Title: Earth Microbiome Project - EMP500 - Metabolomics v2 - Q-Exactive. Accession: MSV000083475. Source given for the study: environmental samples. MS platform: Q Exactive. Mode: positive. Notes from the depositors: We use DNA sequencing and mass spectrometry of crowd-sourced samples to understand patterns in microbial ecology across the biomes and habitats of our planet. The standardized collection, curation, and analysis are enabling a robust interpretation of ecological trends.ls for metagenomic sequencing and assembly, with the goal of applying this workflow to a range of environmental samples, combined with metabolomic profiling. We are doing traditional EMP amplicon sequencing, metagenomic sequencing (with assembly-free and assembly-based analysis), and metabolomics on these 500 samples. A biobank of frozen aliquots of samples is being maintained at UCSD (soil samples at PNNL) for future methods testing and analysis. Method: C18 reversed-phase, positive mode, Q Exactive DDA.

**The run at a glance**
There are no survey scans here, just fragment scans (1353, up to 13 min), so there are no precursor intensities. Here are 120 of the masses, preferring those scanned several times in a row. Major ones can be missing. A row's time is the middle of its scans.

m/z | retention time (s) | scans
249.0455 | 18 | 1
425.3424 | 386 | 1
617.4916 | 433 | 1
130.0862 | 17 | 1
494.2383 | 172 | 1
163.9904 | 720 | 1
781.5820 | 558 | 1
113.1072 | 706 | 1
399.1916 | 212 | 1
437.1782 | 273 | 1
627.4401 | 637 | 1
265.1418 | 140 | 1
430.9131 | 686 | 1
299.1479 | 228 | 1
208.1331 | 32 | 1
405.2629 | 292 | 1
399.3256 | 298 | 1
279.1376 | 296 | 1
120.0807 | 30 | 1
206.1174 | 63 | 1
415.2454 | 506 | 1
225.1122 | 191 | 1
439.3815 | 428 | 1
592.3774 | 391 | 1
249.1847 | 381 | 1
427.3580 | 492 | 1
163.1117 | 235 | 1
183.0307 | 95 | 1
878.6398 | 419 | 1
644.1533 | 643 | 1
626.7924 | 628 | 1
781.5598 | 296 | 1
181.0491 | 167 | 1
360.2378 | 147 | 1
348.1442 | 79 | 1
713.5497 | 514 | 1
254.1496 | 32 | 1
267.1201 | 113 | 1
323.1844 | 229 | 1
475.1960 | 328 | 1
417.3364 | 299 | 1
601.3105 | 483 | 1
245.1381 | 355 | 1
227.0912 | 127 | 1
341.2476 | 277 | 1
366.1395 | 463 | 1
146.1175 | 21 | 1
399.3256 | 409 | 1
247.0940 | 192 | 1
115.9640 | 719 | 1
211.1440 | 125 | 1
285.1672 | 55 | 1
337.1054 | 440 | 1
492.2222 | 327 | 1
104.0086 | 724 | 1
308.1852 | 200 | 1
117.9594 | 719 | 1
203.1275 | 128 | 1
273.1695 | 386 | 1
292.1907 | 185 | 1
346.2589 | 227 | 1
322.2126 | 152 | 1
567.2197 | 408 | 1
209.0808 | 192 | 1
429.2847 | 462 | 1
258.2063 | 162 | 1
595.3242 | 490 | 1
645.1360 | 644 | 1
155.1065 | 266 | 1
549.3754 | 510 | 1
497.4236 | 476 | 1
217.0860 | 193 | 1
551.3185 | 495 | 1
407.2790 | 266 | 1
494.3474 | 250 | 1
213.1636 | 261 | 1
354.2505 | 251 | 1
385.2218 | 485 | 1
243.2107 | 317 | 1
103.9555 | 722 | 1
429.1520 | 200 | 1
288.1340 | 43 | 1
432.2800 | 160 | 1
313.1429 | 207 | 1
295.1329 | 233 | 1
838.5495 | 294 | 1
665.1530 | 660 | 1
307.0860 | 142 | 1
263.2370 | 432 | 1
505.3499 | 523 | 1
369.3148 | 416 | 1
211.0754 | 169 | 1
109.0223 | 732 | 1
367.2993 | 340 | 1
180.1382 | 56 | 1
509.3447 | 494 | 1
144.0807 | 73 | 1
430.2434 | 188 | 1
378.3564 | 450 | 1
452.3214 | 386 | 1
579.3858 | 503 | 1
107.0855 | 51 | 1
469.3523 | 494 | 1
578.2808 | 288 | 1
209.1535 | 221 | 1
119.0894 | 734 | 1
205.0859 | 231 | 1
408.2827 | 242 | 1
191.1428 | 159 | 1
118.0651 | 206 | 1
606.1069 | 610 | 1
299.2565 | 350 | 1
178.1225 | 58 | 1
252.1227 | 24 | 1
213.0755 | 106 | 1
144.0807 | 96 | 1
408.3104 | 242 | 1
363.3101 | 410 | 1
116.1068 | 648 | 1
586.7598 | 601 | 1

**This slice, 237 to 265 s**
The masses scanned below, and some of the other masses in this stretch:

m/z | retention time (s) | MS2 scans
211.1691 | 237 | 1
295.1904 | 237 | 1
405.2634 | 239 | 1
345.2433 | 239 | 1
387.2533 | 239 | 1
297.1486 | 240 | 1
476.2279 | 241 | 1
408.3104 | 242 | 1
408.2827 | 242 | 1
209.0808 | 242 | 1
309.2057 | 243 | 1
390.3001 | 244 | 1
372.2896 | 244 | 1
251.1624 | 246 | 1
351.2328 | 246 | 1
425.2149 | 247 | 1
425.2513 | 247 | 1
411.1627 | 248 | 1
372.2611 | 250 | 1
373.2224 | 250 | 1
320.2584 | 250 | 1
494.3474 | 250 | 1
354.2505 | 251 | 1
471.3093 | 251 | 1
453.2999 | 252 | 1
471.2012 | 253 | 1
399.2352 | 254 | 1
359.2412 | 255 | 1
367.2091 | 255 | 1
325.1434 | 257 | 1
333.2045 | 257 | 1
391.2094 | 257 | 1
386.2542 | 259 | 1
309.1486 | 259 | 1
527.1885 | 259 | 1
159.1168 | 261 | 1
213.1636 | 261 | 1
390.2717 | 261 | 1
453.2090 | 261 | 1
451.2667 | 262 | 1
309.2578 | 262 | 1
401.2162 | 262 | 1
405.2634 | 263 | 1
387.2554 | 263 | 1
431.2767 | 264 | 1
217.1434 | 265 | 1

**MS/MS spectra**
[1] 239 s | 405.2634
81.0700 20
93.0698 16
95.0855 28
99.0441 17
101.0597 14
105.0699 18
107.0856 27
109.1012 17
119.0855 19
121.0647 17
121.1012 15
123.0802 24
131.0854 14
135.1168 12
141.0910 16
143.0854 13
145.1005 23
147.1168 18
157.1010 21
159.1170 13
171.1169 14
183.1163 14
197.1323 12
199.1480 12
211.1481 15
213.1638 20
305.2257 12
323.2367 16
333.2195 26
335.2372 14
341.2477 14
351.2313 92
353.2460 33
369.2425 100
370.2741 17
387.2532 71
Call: [M+H]+ of C24H36O5. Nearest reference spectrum 3a-7,12-diketo-cholanic-acid, CC(CCC(=O)O)C1CCC2C3C(=O)CC4CC(O)CCC4(C)C3CC(=O)C12C; the fit is partial, so an isomer is as likely. Compound class: Steroids and steroid derivatives.
Peak formulas, by exact mass: 93.0698 C7H9+ | 95.0855 C7H11+ | 105.0699 C8H9+ | 107.0856 C8H11+ | 109.1012 C8H13+ | 119.0855 C9H11+ | 121.1012 C9H13+ | 131.0854 C10H11+ | 143.0854 C11H11+ | 145.1005 C11H13+ | 147.1168 C11H15+ | 157.1010 C12H13+ | 159.1170 C12H15+ | 171.1169 C13H15+ | 183.1163 C14H15+ | 197.1323 C15H17+ | 199.1480 C15H19+ | 211.1481 C16H19+ | 305.2257 C23H29+ | 323.2367 C23H31O+ | 341.2477 C23H33O2+ (CH2O2 + H2O lost) | 351.2313 C24H31O2+ (3 H2O lost) | 369.2425 C24H33O3+ (2 H2O lost) | 387.2532 C24H35O4+ (H2O lost)

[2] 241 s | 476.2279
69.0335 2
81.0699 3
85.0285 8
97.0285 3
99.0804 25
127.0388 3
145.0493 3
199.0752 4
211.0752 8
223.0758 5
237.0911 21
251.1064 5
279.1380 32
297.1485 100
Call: C25H34NO8+; most likely C25H30O8 as [M+NH4]+. No structure assigned.
Ranked candidates for C25H30O8 [M+NH4]+: O=C1CCCCc2ccc(O)c(c2)-c2cc(ccc2OC2OC(CO)C(O)C(O)C2O)CC1 (0.14) | O=C1CCCCc2ccc(OC3OC(CO)C(O)C(O)C3O)c(c2)Oc2ccc(cc2)CC1 (0.11) | none of these (0.75)
Peak formulas, by exact mass: 85.0285 C4H5O2+ | 99.0804 C6H11O+ | 211.0752 C14H11O2+ | 223.0758 C15H11O2+ | 237.0911 C16H13O2+ | 251.1064 C17H15O2+ | 279.1380 C19H19O2+ | 297.1485 C19H21O3+

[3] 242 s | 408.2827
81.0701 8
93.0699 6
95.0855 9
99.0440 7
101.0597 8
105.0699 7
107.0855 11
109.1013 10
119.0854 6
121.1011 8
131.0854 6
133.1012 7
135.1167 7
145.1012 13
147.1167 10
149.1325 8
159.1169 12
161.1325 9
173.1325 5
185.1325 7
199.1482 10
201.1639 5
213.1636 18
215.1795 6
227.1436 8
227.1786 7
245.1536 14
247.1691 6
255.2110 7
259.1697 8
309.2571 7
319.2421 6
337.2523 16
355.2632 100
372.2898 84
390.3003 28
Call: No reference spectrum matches. No formula scored well. Low-mass fragments fit 173.1325 C13H17+, 161.1325 C12H17+, 159.1169 C12H15+, 149.1325 C11H17+, 147.1167 C11H15+, 145.1012 C11H13+, 135.1167 C10H15+, 133.1012 C10H13+, 131.0854 C10H11+, 121.1011 C9H13+, 119.0854 C9H11+, 109.1013 C8H13+, 107.0855 C8H11+, 105.0699 C8H9+, 101.0597 C5H9O2+, 99.0440 C5H7O2+, 95.0855 C7H11+, 93.0699 C7H9+, 81.0701 C6H9+.

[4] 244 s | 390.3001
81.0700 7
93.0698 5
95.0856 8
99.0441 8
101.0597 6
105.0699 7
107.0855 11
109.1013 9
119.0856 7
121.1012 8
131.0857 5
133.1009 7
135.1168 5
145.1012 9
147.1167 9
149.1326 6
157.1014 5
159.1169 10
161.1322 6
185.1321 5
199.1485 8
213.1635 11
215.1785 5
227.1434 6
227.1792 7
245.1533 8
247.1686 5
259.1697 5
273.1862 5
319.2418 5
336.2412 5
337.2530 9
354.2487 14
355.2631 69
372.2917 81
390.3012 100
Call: Ion formula C24H40NO3+; adduct and structure open. Likely class: Steroids and steroid derivatives.
Ranked candidates for C24H41NO4 [M+H-H2O]+: CC(CCC(=O)O)C1CCC2C3C(O)CC4CC(N)CCC4(C)C3CC(O)C12C (0.16) | none of these (0.84)
Peak formulas, by exact mass: 81.0700 C6H9+ | 93.0698 C7H9+ | 95.0856 C7H11+ | 99.0441 C5H7O2+ | 101.0597 C5H9O2+ | 105.0699 C8H9+ | 107.0855 C8H11+ | 109.1013 C8H13+ | 119.0856 C9H11+ | 121.1012 C9H13+ | 131.0857 C10H11+ | 133.1009 C10H13+ | 135.1168 C10H15+ | 145.1012 C11H13+ | 147.1167 C11H15+ | 149.1326 C11H17+ | 157.1014 C12H13+ | 159.1169 C12H15+ | 161.1322 C12H17+ | 185.1321 C14H17+ | 199.1485 C15H19+ | 213.1635 C16H21+ | 215.1785 C16H23+ | 227.1792 C17H23+ | 245.1533 C16H21O2+ | 247.1686 C16H23O2+ | 259.1697 C17H23O2+ | 319.2418 C24H31+ | 337.2530 C24H33O+ (2 H2O + NH3 lost) | 355.2631 C24H35O2+ (H2O + NH3 lost) | 390.3012 C24H40NO3+ precursor

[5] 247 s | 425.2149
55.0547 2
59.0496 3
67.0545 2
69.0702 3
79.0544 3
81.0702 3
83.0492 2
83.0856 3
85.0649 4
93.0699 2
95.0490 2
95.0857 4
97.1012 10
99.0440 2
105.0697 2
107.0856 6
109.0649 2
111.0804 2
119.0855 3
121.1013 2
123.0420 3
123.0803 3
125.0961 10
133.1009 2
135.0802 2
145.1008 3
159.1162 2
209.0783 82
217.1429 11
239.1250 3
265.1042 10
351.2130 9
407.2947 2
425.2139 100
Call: C20H34NaO8+; most likely C20H34O8 as [M+Na]+. No structure assigned.
Peak formulas, by exact mass: 59.0496 C3H7O+ | 85.0649 C5H9O+ | 95.0857 C7H11+ | 97.1012 C7H13+ | 107.0856 C8H11+ | 125.0961 C8H13O+ | 209.0783 C9H14NaO4+ | 217.1429 C11H21O4+ | 265.1042 C12H18NaO5+ | 351.2130 C18H32NaO5+ (C2H2O3 lost) | 425.2139 C20H34NaO8+ precursor

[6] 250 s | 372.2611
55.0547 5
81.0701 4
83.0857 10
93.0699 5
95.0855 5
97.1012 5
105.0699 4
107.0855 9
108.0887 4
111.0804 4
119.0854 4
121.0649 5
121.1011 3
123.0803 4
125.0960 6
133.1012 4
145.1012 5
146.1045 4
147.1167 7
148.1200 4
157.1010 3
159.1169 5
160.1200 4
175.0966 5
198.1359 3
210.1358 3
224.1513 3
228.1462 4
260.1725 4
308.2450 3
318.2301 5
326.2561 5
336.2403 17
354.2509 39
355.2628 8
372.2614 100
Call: Ion formula C24H35O3+; adduct and structure open. The selected precursor is its M+1 isotope peak.

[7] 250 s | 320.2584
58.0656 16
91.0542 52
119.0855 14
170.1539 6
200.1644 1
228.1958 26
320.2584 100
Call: C20H34NO2+; most likely C20H34NO2 as [M]+. No structure assigned. Likely class: Benzene and substituted derivatives.
Ranked candidates for C20H34NO2 [M]+: C[N+](C)(CCCCCCCCCCC(=O)O)Cc1ccccc1 (in silico) (0.17) | none of these (0.83)
Peak formulas, by exact mass: 58.0656 C3H8N+ | 91.0542 C7H7+ | 119.0855 C9H11+ | 170.1539 C10H20NO+ | 228.1958 C13H26NO2+ (C7H8 lost) | 320.2584 C20H34NO2+ precursor

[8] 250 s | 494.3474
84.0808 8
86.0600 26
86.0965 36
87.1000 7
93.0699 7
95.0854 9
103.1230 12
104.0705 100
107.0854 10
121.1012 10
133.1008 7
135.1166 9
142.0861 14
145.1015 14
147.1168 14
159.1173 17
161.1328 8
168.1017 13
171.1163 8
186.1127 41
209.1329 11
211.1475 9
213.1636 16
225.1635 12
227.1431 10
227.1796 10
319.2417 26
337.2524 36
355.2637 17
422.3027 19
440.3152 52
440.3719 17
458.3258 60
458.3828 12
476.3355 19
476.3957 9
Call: Level 3: related to the [M+H]+ ion of Thr-bMCA, CC(O)C(NC(=O)CCC(C)C1CCC2C3C(O)C(O)C4CC(O)CCC4(C)C3CCC12C)C(=O)O, with -O (-15.9949 Da). So [M+H]+ of C28H47NO6. The scaffold is a hypothesis.
Peak formulas, by exact mass: 86.0600 C4H8NO+ | 95.0854 C7H11+ | 104.0705 C4H10NO2+ | 107.0854 C8H11+ | 121.1012 C9H13+ | 133.1008 C10H13+ | 135.1166 C10H15+ | 145.1015 C11H13+ | 147.1168 C11H15+ | 159.1173 C12H15+ | 161.1328 C12H17+ | 186.1127 C9H16NO3+ | 209.1329 C16H17+ | 211.1475 C16H19+ | 213.1636 C16H21+ | 225.1635 C17H21+ | 227.1431 C16H19O+ | 227.1796 C17H23+ | 422.3027 C25H42O5+• | 440.3152 C28H42NO3+ (3 H2O lost) | 458.3258 C28H44NO4+ (2 H2O lost)

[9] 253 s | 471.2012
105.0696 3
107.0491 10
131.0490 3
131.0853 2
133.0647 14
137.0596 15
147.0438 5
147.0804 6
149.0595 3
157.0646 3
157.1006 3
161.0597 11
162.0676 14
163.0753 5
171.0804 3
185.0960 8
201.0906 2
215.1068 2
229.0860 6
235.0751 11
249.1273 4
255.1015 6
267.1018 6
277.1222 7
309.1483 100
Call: Tentative composition C26H31O8+.
Peak formulas, by exact mass: 107.0491 C7H7O+ | 133.0647 C9H9O+ | 137.0596 C8H9O2+ | 147.0438 C9H7O2+ | 147.0804 C10H11O+ | 161.0597 C10H9O2+ | 162.0676 C10H10O2+• | 163.0753 C10H11O2+ | 185.0960 C13H13O+ | 229.0860 C14H13O3+ | 235.0751 C16H11O2+ | 255.1015 C16H15O3+ | 267.1018 C17H15O3+ | 277.1222 C19H17O2+ | 309.1483 C20H21O3+

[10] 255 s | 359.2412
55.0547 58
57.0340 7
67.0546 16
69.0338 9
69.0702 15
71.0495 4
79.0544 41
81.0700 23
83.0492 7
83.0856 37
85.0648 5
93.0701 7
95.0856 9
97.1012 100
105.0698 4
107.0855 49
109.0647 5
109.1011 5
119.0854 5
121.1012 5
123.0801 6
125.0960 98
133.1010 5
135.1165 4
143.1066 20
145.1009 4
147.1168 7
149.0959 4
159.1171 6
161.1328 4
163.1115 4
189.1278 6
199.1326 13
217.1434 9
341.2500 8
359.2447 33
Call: Level 3: related to the [M+H]+ ion of Bonactin, CCC(O)CC1CCC(C(C)C(=O)OC(C)CC2CCC(C(C)C(=O)O)O2)O1, with -C2H2O (-42.0106 Da). Likely C19H34O6, observed as [M+H]+. Treat the relationship as a lead only.
Peak formulas, by exact mass: 55.0547 C4H7+ | 57.0340 C3H5O+ | 67.0546 C5H7+ | 69.0338 C4H5O+ | 69.0702 C5H9+ | 71.0495 C4H7O+ | 79.0544 C6H7+ | 81.0700 C6H9+ | 83.0492 C5H7O+ | 83.0856 C6H11+ | 85.0648 C5H9O+ | 93.0701 C7H9+ | 95.0856 C7H11+ | 97.1012 C7H13+ | 105.0698 C8H9+ | 107.0855 C8H11+ | 109.0647 C7H9O+ | 121.1012 C9H13+ | 123.0801 C8H11O+ | 125.0960 C8H13O+ | 135.1165 C10H15+ | 143.1066 C8H15O2+ | 145.1009 C11H13+ | 149.0959 C10H13O+ | 163.1115 C11H15O+ | 199.1326 C11H19O3+ | 359.2447 C19H35O6+ precursor

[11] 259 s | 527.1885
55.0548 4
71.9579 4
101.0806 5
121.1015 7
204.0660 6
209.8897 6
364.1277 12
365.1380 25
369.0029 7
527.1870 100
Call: Tentative composition C26H32NaO10+.
Peak formulas, by exact mass: 55.0548 C4H7+ | 121.1015 C9H13+ | 364.1277 C20H21NaO5+• | 365.1380 C22H21O5+ | 527.1870 C26H32NaO10+ precursor

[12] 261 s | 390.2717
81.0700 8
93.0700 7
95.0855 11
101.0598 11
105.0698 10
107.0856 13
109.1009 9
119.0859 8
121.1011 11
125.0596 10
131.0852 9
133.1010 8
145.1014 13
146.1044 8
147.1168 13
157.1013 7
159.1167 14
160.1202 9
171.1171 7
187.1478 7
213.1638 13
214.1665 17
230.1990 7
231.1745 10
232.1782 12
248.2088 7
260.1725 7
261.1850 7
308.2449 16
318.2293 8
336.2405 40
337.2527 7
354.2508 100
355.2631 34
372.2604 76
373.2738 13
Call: Ion formula C24H37O4+; adduct and structure open. The selected precursor is its M+1 isotope peak.

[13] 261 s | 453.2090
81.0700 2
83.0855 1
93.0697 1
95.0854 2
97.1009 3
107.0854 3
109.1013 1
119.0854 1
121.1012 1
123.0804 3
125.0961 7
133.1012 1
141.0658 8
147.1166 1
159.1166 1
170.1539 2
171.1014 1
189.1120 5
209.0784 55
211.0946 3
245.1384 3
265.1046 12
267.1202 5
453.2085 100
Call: C21H34NaO9+; most likely C21H34O9 as [M+Na]+. No structure assigned.
Peak formulas, by exact mass: 97.1009 C7H13+ | 107.0854 C8H11+ | 123.0804 C8H11O+ | 125.0961 C8H13O+ | 189.1120 C9H17O4+ | 209.0784 C9H14NaO4+ | 211.0946 C9H16NaO4+ | 245.1384 C12H21O5+ | 265.1046 C12H18NaO5+ | 267.1202 C12H20NaO5+ | 453.2085 C21H34NaO9+ precursor

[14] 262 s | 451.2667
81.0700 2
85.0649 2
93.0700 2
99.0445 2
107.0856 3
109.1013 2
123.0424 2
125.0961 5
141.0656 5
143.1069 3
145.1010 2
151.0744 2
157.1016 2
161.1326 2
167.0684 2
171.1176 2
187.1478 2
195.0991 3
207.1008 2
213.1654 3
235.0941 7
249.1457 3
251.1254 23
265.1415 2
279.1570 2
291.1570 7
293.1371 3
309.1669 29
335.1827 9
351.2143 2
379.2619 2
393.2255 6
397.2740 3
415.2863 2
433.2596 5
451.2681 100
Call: C23H40NaO7+; most likely C23H40O7 as [M+Na]+. No structure assigned. This scan alone may not settle the call.
Peak formulas, by exact mass: 81.0700 C6H9+ | 85.0649 C5H9O+ | 93.0700 C7H9+ | 99.0445 C5H7O2+ | 107.0856 C8H11+ | 109.1013 C8H13+ | 123.0424 C5H8NaO2+ | 125.0961 C8H13O+ | 143.1069 C8H15O2+ | 145.1010 C11H13+ | 151.0744 C9H11O2+ | 157.1016 C12H13+ | 161.1326 C12H17+ | 167.0684 C7H12NaO3+ | 171.1176 C13H15+ | 187.1478 C14H19+ | 195.0991 C9H16NaO3+ | 207.1008 C12H15O3+ | 235.0941 C11H16NaO4+ | 249.1457 C13H22NaO3+ | 251.1254 C12H20NaO4+ | 265.1415 C13H22NaO4+ | 279.1570 C14H24NaO4+ | 291.1570 C15H24NaO4+ | 309.1669 C15H26NaO5+ | 335.1827 C17H28NaO5+ | 351.2143 C18H32NaO5+ | 393.2255 C20H34NaO6+ (C3H6O lost) | 451.2681 C23H40NaO7+ precursor

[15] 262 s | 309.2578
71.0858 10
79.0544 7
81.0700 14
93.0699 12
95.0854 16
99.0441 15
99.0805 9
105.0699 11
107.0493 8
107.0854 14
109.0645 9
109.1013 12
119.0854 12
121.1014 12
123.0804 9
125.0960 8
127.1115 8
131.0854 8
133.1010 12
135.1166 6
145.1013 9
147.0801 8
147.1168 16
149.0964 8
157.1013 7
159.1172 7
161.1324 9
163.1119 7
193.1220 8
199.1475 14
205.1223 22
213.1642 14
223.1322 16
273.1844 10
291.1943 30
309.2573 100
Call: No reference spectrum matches. No formula scored well. Low-mass fragments fit 161.1324 C12H17+, 159.1172 C12H15+, 157.1013 C12H13+, 147.1168 C11H15+, 145.1013 C11H13+, 135.1166 C10H15+, 133.1010 C10H13+, 131.0854 C10H11+, 121.1014 C9H13+, 119.0854 C9H11+, 109.1013 C8H13+, 109.0645 C7H9O+, 107.0854 C8H11+, 107.0493 C7H7O+, 105.0699 C8H9+, 99.0805 C6H11O+, 99.0441 C5H7O2+, 95.0854 C7H11+, 93.0699 C7H9+, 81.0700 C6H9+, 79.0544 C6H7+, 71.0858 C5H11+.

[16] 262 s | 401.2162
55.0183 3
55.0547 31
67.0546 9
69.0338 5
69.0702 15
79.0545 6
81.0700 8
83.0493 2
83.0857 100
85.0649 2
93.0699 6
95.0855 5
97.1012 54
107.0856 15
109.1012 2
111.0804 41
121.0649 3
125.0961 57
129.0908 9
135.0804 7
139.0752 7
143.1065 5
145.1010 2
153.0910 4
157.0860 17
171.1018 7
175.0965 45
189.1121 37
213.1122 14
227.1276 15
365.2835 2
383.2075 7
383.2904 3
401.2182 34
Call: Tentative composition C20H33O8+.
Peak formulas, by exact mass: 55.0547 C4H7+ | 67.0546 C5H7+ | 69.0338 C4H5O+ | 69.0702 C5H9+ | 79.0545 C6H7+ | 81.0700 C6H9+ | 83.0857 C6H11+ | 93.0699 C7H9+ | 95.0855 C7H11+ | 97.1012 C7H13+ | 107.0856 C8H11+ | 111.0804 C7H11O+ | 125.0961 C8H13O+ | 129.0908 C7H13O2+ | 135.0804 C9H11O+ | 139.0752 C8H11O2+ | 143.1065 C8H15O2+ | 153.0910 C9H13O2+ | 157.0860 C8H13O3+ | 171.1018 C9H15O3+ | 175.0965 C8H15O4+ | 189.1121 C9H17O4+ | 213.1122 C11H17O4+ | 227.1276 C12H19O4+ | 383.2075 C20H31O7+ (H2O lost) | 401.2182 C20H33O8+ precursor

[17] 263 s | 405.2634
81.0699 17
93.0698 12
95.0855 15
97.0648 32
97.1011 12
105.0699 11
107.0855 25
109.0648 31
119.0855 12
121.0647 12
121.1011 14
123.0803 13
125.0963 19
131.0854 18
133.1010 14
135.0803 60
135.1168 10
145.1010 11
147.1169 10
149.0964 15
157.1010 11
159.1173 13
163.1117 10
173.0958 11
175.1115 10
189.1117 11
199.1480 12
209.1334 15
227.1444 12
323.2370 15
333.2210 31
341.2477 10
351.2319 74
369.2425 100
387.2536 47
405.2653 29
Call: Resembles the [M+H-H2O]+ spectrum of cholic acid (CC(CCC(=O)O)C1CCC2C3C(O)CC4CC(O)CCC4(C)C3CC(O)C12C, m/z 391.2843); the precursor differs by +O -H2. Ion formula C24H37O5+. The link is tentative.
Peak formulas, by exact mass: 81.0699 C6H9+ | 93.0698 C7H9+ | 95.0855 C7H11+ | 97.0648 C6H9O+ | 105.0699 C8H9+ | 107.0855 C8H11+ | 109.0648 C7H9O+ | 119.0855 C9H11+ | 121.0647 C8H9O+ | 121.1011 C9H13+ | 123.0803 C8H11O+ | 131.0854 C10H11+ | 133.1010 C10H13+ | 135.0803 C9H11O+ | 135.1168 C10H15+ | 145.1010 C11H13+ | 147.1169 C11H15+ | 149.0964 C10H13O+ | 157.1010 C12H13+ | 159.1173 C12H15+ | 163.1117 C11H15O+ | 173.0958 C12H13O+ | 175.1115 C12H15O+ | 199.1480 C15H19+ | 323.2370 C23H31O+ | 351.2319 C24H31O2+ (3 H2O lost) | 369.2425 C24H33O3+ (2 H2O lost) | 387.2536 C24H35O4+ (H2O lost) | 405.2653 C24H37O5+ precursor

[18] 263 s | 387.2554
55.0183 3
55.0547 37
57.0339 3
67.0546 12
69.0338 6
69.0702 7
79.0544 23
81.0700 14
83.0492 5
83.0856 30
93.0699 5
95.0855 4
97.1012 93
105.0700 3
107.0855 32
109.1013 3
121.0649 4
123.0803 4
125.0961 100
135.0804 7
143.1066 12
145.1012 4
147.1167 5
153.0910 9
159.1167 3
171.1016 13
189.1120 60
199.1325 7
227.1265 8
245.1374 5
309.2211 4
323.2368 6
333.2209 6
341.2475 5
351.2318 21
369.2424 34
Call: Tentative composition C24H35O4+.
Peak formulas, by exact mass: 55.0547 C4H7+ | 67.0546 C5H7+ | 69.0338 C4H5O+ | 69.0702 C5H9+ | 79.0544 C6H7+ | 81.0700 C6H9+ | 83.0492 C5H7O+ | 83.0856 C6H11+ | 93.0699 C7H9+ | 95.0855 C7H11+ | 97.1012 C7H13+ | 107.0855 C8H11+ | 123.0803 C8H11O+ | 125.0961 C8H13O+ | 135.0804 C9H11O+ | 143.1066 C8H15O2+ | 147.1167 C11H15+ | 153.0910 C9H13O2+ | 171.1016 C9H15O3+ | 189.1120 C9H17O4+ | 199.1325 C11H19O3+ | 323.2368 C23H31O+ (CH2O2 + H2O lost) | 333.2209 C24H29O+ (3 H2O lost) | 341.2475 C23H33O2+ (CH2O2 lost) | 351.2318 C24H31O2+ (2 H2O lost) | 369.2424 C24H33O3+ (H2O lost)

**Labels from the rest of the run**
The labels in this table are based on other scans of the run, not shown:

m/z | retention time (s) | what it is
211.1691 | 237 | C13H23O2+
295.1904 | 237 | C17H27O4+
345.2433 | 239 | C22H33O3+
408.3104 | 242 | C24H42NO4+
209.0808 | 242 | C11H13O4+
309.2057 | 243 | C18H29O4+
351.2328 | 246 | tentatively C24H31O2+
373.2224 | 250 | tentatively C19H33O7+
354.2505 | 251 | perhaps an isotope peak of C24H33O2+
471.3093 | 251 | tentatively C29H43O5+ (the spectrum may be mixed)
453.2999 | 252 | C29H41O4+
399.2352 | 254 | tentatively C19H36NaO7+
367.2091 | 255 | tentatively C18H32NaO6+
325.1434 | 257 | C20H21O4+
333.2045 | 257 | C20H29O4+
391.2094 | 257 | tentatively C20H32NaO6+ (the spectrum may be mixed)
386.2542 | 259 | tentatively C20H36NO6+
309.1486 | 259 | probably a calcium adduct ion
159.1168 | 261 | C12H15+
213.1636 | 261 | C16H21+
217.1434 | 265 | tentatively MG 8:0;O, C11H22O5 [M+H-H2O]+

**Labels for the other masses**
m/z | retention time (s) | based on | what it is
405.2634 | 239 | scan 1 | tentatively 3a-7,12-diketo-cholanic-acid or an isomer, C24H36O5 [M+H]+
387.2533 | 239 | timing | probably [M+H-H2O]+ of the molecule that gives 405.2634 (tentatively 3a-7,12-diketo-cholanic-acid or an isomer)
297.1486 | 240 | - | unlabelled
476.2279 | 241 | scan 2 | probably C25H30O8 [M+NH4]+
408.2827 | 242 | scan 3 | unlabelled
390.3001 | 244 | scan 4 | C24H40NO3+
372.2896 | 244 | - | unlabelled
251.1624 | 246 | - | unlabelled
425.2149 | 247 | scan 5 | probably C20H34O8 [M+Na]+
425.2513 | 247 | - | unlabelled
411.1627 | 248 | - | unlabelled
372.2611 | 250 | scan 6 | perhaps an isotope peak of C24H35O3+
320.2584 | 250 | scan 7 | probably C20H34NO2 [M]+
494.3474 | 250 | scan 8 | probably C28H47NO6 [M+H]+
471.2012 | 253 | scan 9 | tentatively C26H31O8+
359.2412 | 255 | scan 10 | probably C19H34O6 [M+H]+
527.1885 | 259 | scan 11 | tentatively C26H32NaO10+
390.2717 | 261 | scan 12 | perhaps an isotope peak of C24H37O4+
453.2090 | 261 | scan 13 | probably C21H34O9 [M+Na]+
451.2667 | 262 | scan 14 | probably C23H40O7 [M+Na]+
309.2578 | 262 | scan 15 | unlabelled
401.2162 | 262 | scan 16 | tentatively C20H33O8+
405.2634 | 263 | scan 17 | C24H37O5+
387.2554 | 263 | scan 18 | tentatively C24H35O4+
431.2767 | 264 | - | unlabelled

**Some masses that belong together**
- At 239 s, 2 masses probably come from one molecule, tentatively 3a-7,12-diketo-cholanic-acid or an isomer (C24H36O5): 405.2634 [M+H]+ and 387.2533 [M+H-H2O]+.